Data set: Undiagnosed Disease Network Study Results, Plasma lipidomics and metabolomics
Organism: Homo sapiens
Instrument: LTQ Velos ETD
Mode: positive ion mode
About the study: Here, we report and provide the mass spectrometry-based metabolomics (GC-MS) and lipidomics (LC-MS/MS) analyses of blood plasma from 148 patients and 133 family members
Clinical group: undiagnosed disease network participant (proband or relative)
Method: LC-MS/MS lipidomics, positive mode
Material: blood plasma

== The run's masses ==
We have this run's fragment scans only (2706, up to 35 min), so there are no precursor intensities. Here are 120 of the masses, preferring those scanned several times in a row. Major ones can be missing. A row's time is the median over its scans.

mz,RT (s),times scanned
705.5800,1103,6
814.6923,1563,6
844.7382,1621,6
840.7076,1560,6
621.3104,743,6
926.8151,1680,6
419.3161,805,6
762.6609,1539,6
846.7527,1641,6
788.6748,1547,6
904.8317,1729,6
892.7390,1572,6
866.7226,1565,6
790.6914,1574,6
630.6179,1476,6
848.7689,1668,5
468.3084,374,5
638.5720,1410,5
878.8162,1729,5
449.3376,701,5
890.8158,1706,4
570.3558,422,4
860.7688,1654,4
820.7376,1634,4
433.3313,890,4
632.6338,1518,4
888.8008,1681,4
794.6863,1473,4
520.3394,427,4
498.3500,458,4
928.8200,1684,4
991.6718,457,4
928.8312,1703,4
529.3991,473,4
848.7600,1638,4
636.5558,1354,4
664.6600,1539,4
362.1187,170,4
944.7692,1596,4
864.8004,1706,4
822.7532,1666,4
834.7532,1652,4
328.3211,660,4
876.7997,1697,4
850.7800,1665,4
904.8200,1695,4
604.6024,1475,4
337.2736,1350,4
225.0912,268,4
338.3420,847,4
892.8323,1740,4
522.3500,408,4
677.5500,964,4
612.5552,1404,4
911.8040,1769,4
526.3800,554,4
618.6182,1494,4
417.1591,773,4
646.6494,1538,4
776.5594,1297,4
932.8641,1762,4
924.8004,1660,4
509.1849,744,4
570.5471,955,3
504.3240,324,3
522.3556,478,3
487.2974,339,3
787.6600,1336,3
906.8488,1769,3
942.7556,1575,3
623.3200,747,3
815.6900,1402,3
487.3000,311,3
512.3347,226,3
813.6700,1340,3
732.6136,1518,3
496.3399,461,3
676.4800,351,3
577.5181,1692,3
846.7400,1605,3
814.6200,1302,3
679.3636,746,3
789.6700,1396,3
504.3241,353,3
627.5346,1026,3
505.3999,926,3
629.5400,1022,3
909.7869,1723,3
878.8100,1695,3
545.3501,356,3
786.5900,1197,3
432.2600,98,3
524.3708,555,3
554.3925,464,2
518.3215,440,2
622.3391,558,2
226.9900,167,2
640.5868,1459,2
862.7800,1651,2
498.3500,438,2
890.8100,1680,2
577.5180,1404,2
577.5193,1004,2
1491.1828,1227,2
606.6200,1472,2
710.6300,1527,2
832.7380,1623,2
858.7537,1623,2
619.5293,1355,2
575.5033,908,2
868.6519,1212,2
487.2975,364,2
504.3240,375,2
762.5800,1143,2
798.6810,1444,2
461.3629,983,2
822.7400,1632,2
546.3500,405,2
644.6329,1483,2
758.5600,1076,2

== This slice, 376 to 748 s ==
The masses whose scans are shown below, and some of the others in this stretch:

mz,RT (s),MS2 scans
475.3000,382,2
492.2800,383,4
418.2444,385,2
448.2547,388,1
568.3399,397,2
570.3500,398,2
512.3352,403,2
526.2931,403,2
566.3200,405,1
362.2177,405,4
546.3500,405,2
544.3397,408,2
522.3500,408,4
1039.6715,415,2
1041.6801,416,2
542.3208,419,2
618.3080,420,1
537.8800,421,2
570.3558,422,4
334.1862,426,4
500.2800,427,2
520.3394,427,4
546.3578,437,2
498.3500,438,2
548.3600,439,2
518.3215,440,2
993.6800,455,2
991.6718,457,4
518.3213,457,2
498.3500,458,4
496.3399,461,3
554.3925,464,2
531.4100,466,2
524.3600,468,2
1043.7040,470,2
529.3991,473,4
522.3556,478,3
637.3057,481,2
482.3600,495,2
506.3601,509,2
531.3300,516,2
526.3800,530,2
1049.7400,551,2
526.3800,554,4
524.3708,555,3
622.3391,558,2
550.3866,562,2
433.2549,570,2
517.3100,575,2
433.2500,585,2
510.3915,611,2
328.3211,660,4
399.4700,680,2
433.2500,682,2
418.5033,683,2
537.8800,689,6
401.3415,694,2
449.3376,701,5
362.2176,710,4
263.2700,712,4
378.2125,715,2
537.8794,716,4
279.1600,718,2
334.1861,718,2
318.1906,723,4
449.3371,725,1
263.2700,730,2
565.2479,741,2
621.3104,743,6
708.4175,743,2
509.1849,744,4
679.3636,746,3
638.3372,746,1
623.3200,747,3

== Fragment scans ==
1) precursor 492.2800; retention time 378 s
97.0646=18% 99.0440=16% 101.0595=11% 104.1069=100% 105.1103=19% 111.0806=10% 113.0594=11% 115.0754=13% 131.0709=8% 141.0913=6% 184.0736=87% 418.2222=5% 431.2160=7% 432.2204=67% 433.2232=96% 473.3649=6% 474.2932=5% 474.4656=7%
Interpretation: Fragments with one fitting formula: 141.0913 C8H13O2+, 131.0709 C6H11O3+, 115.0754 C6H11O2+, 111.0806 C7H11O+, 104.1069 C5H14NO+, 99.0440 C5H7O2+. Often a marker: 104.1069 (choline); isomers are possible. No formula scored well. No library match.

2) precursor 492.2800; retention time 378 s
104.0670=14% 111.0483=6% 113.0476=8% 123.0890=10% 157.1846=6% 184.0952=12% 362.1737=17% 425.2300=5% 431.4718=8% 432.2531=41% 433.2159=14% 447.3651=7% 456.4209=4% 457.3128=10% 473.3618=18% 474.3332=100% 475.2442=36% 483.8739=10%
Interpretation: The ion is C23H42NO10+. This scan alone may not settle the call.

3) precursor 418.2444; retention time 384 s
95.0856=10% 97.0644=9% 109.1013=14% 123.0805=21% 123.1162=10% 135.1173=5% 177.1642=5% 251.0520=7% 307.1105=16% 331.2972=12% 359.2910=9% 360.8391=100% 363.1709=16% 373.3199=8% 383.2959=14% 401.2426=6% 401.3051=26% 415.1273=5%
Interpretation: Fragments with one fitting formula: 123.1162 C9H15+, 123.0805 C8H11O+, 109.1013 C8H13+, 95.0856 C7H11+. No formula scored well. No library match.

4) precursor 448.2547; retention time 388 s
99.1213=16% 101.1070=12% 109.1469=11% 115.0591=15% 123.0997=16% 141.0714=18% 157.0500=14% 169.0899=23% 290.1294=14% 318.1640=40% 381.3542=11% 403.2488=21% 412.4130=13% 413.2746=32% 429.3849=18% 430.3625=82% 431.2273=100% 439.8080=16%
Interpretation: Neutral losses: NH3 to 431.2273. Fragments with one fitting formula: 101.1070 C5H13N2+. No formula scored well. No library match.

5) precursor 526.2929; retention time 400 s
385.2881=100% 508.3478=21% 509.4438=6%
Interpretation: Tentative composition C27H45NO7P+. (p = 0.77). Likely class: Glycerophospholipids. This scan alone may not settle the call.
Peak formulas, by exact mass:
- 385.2881 = C22H42O3P+

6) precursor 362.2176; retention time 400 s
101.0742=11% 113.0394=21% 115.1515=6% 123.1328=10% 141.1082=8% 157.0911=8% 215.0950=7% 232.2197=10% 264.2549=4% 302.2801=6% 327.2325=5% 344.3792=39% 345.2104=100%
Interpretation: The ion is C17H32NO7+. This scan alone may not settle the call.

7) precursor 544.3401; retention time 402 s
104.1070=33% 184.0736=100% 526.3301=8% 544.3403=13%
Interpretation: Lipid: LPC 20:4 (C28H50NO7P, [M+H]+).
Peak formulas, by exact mass:
- 544.3403 = precursor
- 526.3301 = C28H49NO6P+ (H2O lost)
- 184.0736 = C5H15NO4P+
- 104.1070 = C5H14NO+

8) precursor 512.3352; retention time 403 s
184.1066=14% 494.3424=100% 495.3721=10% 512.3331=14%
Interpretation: Tentative composition C24H51NO8P+. This scan alone may not settle the call. Some main peaks are unassigned, so the spectrum may be mixed.

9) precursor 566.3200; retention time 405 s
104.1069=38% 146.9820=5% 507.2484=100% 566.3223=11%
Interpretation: Comes out with scan 7, and together they fit one molecule, C28H50NO7P, as [M+H]+ there and [M+Na]+ here. Probably LPC 20:4, C28H50NO7P, as [M+Na]+. (p = 0.89).
Peak formulas, by exact mass:
- 566.3223 = precursor
- 507.2484 = C25H41NaO7P+ (C3H9N lost)
- 146.9820 = C2H5NaO4P+
- 104.1069 = C5H14NO+

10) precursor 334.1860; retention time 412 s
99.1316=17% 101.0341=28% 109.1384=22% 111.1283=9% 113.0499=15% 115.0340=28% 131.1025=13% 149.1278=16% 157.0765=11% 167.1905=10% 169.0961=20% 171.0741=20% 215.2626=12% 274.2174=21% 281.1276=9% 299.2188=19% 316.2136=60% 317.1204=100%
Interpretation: Tentative composition C15H28NO7+. This scan alone may not settle the call.

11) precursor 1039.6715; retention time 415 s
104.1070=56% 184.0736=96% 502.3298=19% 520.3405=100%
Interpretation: Tentative composition C52H101N2O14P2+. (p = 0.84).
Peak formulas, by exact mass:
- 184.0736 = C5H15NO4P+
- 104.1070 = C5H14NO+

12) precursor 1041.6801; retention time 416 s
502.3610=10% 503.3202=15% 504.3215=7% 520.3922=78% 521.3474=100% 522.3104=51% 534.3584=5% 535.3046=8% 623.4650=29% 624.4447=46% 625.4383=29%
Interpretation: Tentative composition C52H101N2O14P2+. The selected precursor is its M+2 isotope peak.

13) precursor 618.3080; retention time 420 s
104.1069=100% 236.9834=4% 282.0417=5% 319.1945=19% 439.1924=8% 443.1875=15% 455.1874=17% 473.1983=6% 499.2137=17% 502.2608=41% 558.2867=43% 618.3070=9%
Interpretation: Neutral losses: C2H4O2 to 558.2867. Fragments with one fitting formula: 104.1069 C5H14NO+. Often a marker: 104.1069 (choline); isomers are possible. No formula scored well. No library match.

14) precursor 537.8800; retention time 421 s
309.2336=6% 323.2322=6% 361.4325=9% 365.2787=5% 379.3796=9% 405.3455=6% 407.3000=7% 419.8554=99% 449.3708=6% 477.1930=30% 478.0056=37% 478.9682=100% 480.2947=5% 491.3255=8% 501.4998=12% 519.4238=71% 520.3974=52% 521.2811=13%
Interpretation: Likely inorganic or metal-containing ion. This scan alone may not settle the call. (p = 0.78)

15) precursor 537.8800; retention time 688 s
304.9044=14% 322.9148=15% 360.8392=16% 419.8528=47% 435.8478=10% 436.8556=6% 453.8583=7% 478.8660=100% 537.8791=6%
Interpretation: Likely inorganic or metal-containing ion. (p = 0.80)

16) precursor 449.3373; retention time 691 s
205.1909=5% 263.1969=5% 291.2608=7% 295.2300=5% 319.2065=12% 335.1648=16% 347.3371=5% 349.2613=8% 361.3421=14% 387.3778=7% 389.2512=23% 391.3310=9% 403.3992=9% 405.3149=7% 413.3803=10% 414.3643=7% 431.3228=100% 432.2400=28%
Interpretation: Tentative composition C26H45N2O4+.

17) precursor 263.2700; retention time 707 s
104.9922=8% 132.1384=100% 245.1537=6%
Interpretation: Tentative composition C14H35N2O2+. (p = 0.74).
Peak formulas, by exact mass:
- 132.1384 = C7H18NO+

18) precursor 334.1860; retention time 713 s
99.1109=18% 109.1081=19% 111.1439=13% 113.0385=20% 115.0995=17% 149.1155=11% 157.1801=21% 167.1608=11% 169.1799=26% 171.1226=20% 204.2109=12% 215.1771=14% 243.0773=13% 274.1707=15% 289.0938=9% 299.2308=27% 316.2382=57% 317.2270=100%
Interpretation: Fragments with one fitting formula: 113.0385 C9H5+. No formula scored well. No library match.

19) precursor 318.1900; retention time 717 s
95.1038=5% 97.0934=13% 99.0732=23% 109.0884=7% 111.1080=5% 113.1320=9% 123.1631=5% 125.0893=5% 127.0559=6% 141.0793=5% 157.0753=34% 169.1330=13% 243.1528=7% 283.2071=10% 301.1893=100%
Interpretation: Tentative composition C15H28NO6+. This scan alone may not settle the call. (p = 0.73).
Peak formulas, by exact mass:
- 113.1320 = C8H17+

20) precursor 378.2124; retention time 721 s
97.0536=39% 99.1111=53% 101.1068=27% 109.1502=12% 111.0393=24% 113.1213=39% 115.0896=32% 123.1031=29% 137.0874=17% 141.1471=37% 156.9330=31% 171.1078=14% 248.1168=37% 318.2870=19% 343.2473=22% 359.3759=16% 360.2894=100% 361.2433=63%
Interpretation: Fragments with one fitting formula: 101.1068 C5H13N2+. No formula scored well. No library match.

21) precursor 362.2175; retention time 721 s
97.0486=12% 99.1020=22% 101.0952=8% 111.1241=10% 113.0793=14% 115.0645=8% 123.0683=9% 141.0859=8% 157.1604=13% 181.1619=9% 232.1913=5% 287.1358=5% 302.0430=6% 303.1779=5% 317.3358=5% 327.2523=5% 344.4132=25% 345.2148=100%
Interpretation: The ion is C17H32NO7+. This scan alone may not settle the call. (p = 0.95).
Peak formulas, by exact mass:
- 232.1913 = C12H26NO3+
- 101.0952 = C6H13O+

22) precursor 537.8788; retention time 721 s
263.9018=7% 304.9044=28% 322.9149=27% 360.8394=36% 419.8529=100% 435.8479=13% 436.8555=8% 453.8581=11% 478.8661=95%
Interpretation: Likely inorganic or metal-containing ion. (p = 0.80)

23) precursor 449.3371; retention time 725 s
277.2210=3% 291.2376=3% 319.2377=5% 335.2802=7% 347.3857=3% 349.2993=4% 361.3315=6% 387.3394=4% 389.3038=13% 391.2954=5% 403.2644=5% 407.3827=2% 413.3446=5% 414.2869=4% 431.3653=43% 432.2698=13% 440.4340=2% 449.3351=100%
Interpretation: Tentative composition C26H45N2O4+. This scan alone may not settle the call.

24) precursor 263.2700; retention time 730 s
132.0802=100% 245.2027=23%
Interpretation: Tentative composition C14H35N2O2+. This scan alone may not settle the call.

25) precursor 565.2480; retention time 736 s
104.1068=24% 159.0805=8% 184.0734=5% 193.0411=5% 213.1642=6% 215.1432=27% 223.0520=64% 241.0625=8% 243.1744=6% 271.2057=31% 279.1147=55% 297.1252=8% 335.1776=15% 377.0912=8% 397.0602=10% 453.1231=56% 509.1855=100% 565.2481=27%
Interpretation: Tentative composition C29H43O7P2+. (p = 0.58).
Peak formulas, by exact mass:
- 565.2481 = precursor
- 509.1855 = C25H35O7P2+ (C4H8 lost)
- 453.1231 = C21H27O7P2+
- 397.0602 = C17H19O7P2+
- 377.0912 = C15H23O7P2+
- 335.1776 = C19H28O3P+
- 297.1252 = C15H22O4P+
- 279.1147 = C15H20O3P+
- 271.2057 = C19H27O+
- 243.1744 = C17H23O+
- 241.0625 = C11H14O4P+
- 223.0520 = C11H12O3P+
- 215.1432 = C15H19O+
- 213.1642 = C16H21+
- 159.0805 = C11H11O+

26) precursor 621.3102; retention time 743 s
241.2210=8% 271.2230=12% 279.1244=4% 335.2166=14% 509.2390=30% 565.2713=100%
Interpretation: The ion is C33H51O7P2+. This scan alone may not settle the call. Some main peaks are unassigned, so the spectrum may be mixed.

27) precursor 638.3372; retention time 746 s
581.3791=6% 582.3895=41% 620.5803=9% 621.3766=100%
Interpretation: Tentative composition C33H54NO7P2+. Another ion of the same compound would help confirm this. Some main peaks are unassigned, so the spectrum may be mixed.

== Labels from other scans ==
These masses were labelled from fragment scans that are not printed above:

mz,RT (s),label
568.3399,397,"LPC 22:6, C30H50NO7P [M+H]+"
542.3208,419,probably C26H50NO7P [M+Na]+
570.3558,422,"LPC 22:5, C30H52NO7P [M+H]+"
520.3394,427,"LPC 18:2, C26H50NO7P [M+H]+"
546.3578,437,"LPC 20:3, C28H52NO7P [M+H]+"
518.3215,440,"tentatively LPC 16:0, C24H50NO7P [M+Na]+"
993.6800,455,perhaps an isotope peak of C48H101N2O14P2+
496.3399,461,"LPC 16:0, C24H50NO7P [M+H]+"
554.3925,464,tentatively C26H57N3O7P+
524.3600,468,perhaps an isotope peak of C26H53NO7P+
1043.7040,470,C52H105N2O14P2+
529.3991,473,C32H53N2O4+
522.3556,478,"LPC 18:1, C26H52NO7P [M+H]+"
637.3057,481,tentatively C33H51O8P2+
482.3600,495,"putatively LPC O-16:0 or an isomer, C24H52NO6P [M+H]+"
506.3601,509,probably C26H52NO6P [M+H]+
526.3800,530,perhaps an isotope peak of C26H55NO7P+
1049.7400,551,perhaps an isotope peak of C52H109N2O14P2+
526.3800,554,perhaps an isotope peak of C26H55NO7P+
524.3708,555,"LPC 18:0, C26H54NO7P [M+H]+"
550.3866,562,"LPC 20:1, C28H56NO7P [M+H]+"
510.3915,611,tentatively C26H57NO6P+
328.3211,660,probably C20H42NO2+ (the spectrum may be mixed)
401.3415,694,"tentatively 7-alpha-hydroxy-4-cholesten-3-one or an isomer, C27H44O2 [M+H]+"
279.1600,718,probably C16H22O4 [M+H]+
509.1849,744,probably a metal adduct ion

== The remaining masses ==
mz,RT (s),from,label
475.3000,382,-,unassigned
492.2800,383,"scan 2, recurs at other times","probably C23H42NO10+ (perhaps background, or a peak's tail)"
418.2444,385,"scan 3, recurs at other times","unassigned (perhaps background, or a peak's tail)"
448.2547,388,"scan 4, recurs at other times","unassigned (perhaps background, or a peak's tail)"
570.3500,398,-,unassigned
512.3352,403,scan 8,tentatively C24H51NO8P+ (the spectrum may be mixed)
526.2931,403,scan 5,tentatively C27H45NO7P+
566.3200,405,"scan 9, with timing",probably [M+Na]+ of the molecule that gives 544.3397 (LPC 20:4)
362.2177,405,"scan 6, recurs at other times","probably C17H32NO7+ (perhaps background, or a peak's tail)"
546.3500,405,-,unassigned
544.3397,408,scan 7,"LPC 20:4, C28H50NO7P [M+H]+"
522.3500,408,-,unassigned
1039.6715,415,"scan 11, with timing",probably [2M+H]+ of the molecule that gives 542.3208 (C26H50NO7P)
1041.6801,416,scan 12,perhaps an isotope peak of C52H101N2O14P2+
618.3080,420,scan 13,unassigned
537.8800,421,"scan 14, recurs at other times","probably an inorganic or metal-containing ion (perhaps background, or a peak's tail)"
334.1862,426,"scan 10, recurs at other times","tentatively C15H28NO7+ (perhaps background, or a peak's tail)"
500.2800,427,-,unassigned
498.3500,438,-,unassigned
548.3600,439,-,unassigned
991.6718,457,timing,probably [2M+H]+ of the molecule that gives 496.3399 (LPC 16:0)
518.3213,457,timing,probably [M+Na]+ of the molecule that gives 496.3399 (LPC 16:0)
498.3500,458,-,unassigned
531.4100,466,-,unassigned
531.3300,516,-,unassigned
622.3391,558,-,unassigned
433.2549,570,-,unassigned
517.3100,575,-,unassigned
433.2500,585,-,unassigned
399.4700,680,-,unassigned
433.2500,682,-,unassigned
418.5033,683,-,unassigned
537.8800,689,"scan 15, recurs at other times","probably an inorganic or metal-containing ion (perhaps background, or a peak's tail)"
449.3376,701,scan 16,tentatively C26H45N2O4+
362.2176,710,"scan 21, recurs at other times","probably C17H32NO7+ (perhaps background, or a peak's tail)"
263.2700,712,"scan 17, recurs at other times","tentatively C14H35N2O2+ (perhaps background, or a peak's tail)"
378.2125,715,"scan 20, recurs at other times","unassigned (perhaps background, or a peak's tail)"
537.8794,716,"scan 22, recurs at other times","probably an inorganic or metal-containing ion (perhaps background, or a peak's tail)"
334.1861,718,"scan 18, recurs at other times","unassigned (perhaps background, or a peak's tail)"
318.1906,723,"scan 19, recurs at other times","tentatively C15H28NO6+ (perhaps background, or a peak's tail)"
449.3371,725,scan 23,tentatively C26H45N2O4+
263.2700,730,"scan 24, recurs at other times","tentatively C14H35N2O2+ (perhaps background, or a peak's tail)"
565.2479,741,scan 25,tentatively C29H43O7P2+
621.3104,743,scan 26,probably C33H51O7P2+ (the spectrum may be mixed)
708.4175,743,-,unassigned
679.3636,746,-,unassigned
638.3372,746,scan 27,tentatively C33H54NO7P2+ (the spectrum may be mixed)
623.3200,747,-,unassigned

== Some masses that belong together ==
- At 408 s, 2 masses probably come from one molecule, LPC 20:4 (C28H50NO7P): 544.3397 [M+H]+ and 566.3200 [M+Na]+.
- At 419 s, 2 masses probably come from one molecule, C26H50NO7P: 542.3208 [M+Na]+ and 1039.6715 [2M+H]+.
- At 461 s, 3 masses probably come from one molecule, LPC 16:0 (C24H50NO7P): 496.3399 [M+H]+, 518.3213 [M+Na]+ and 991.6718 [2M+H]+.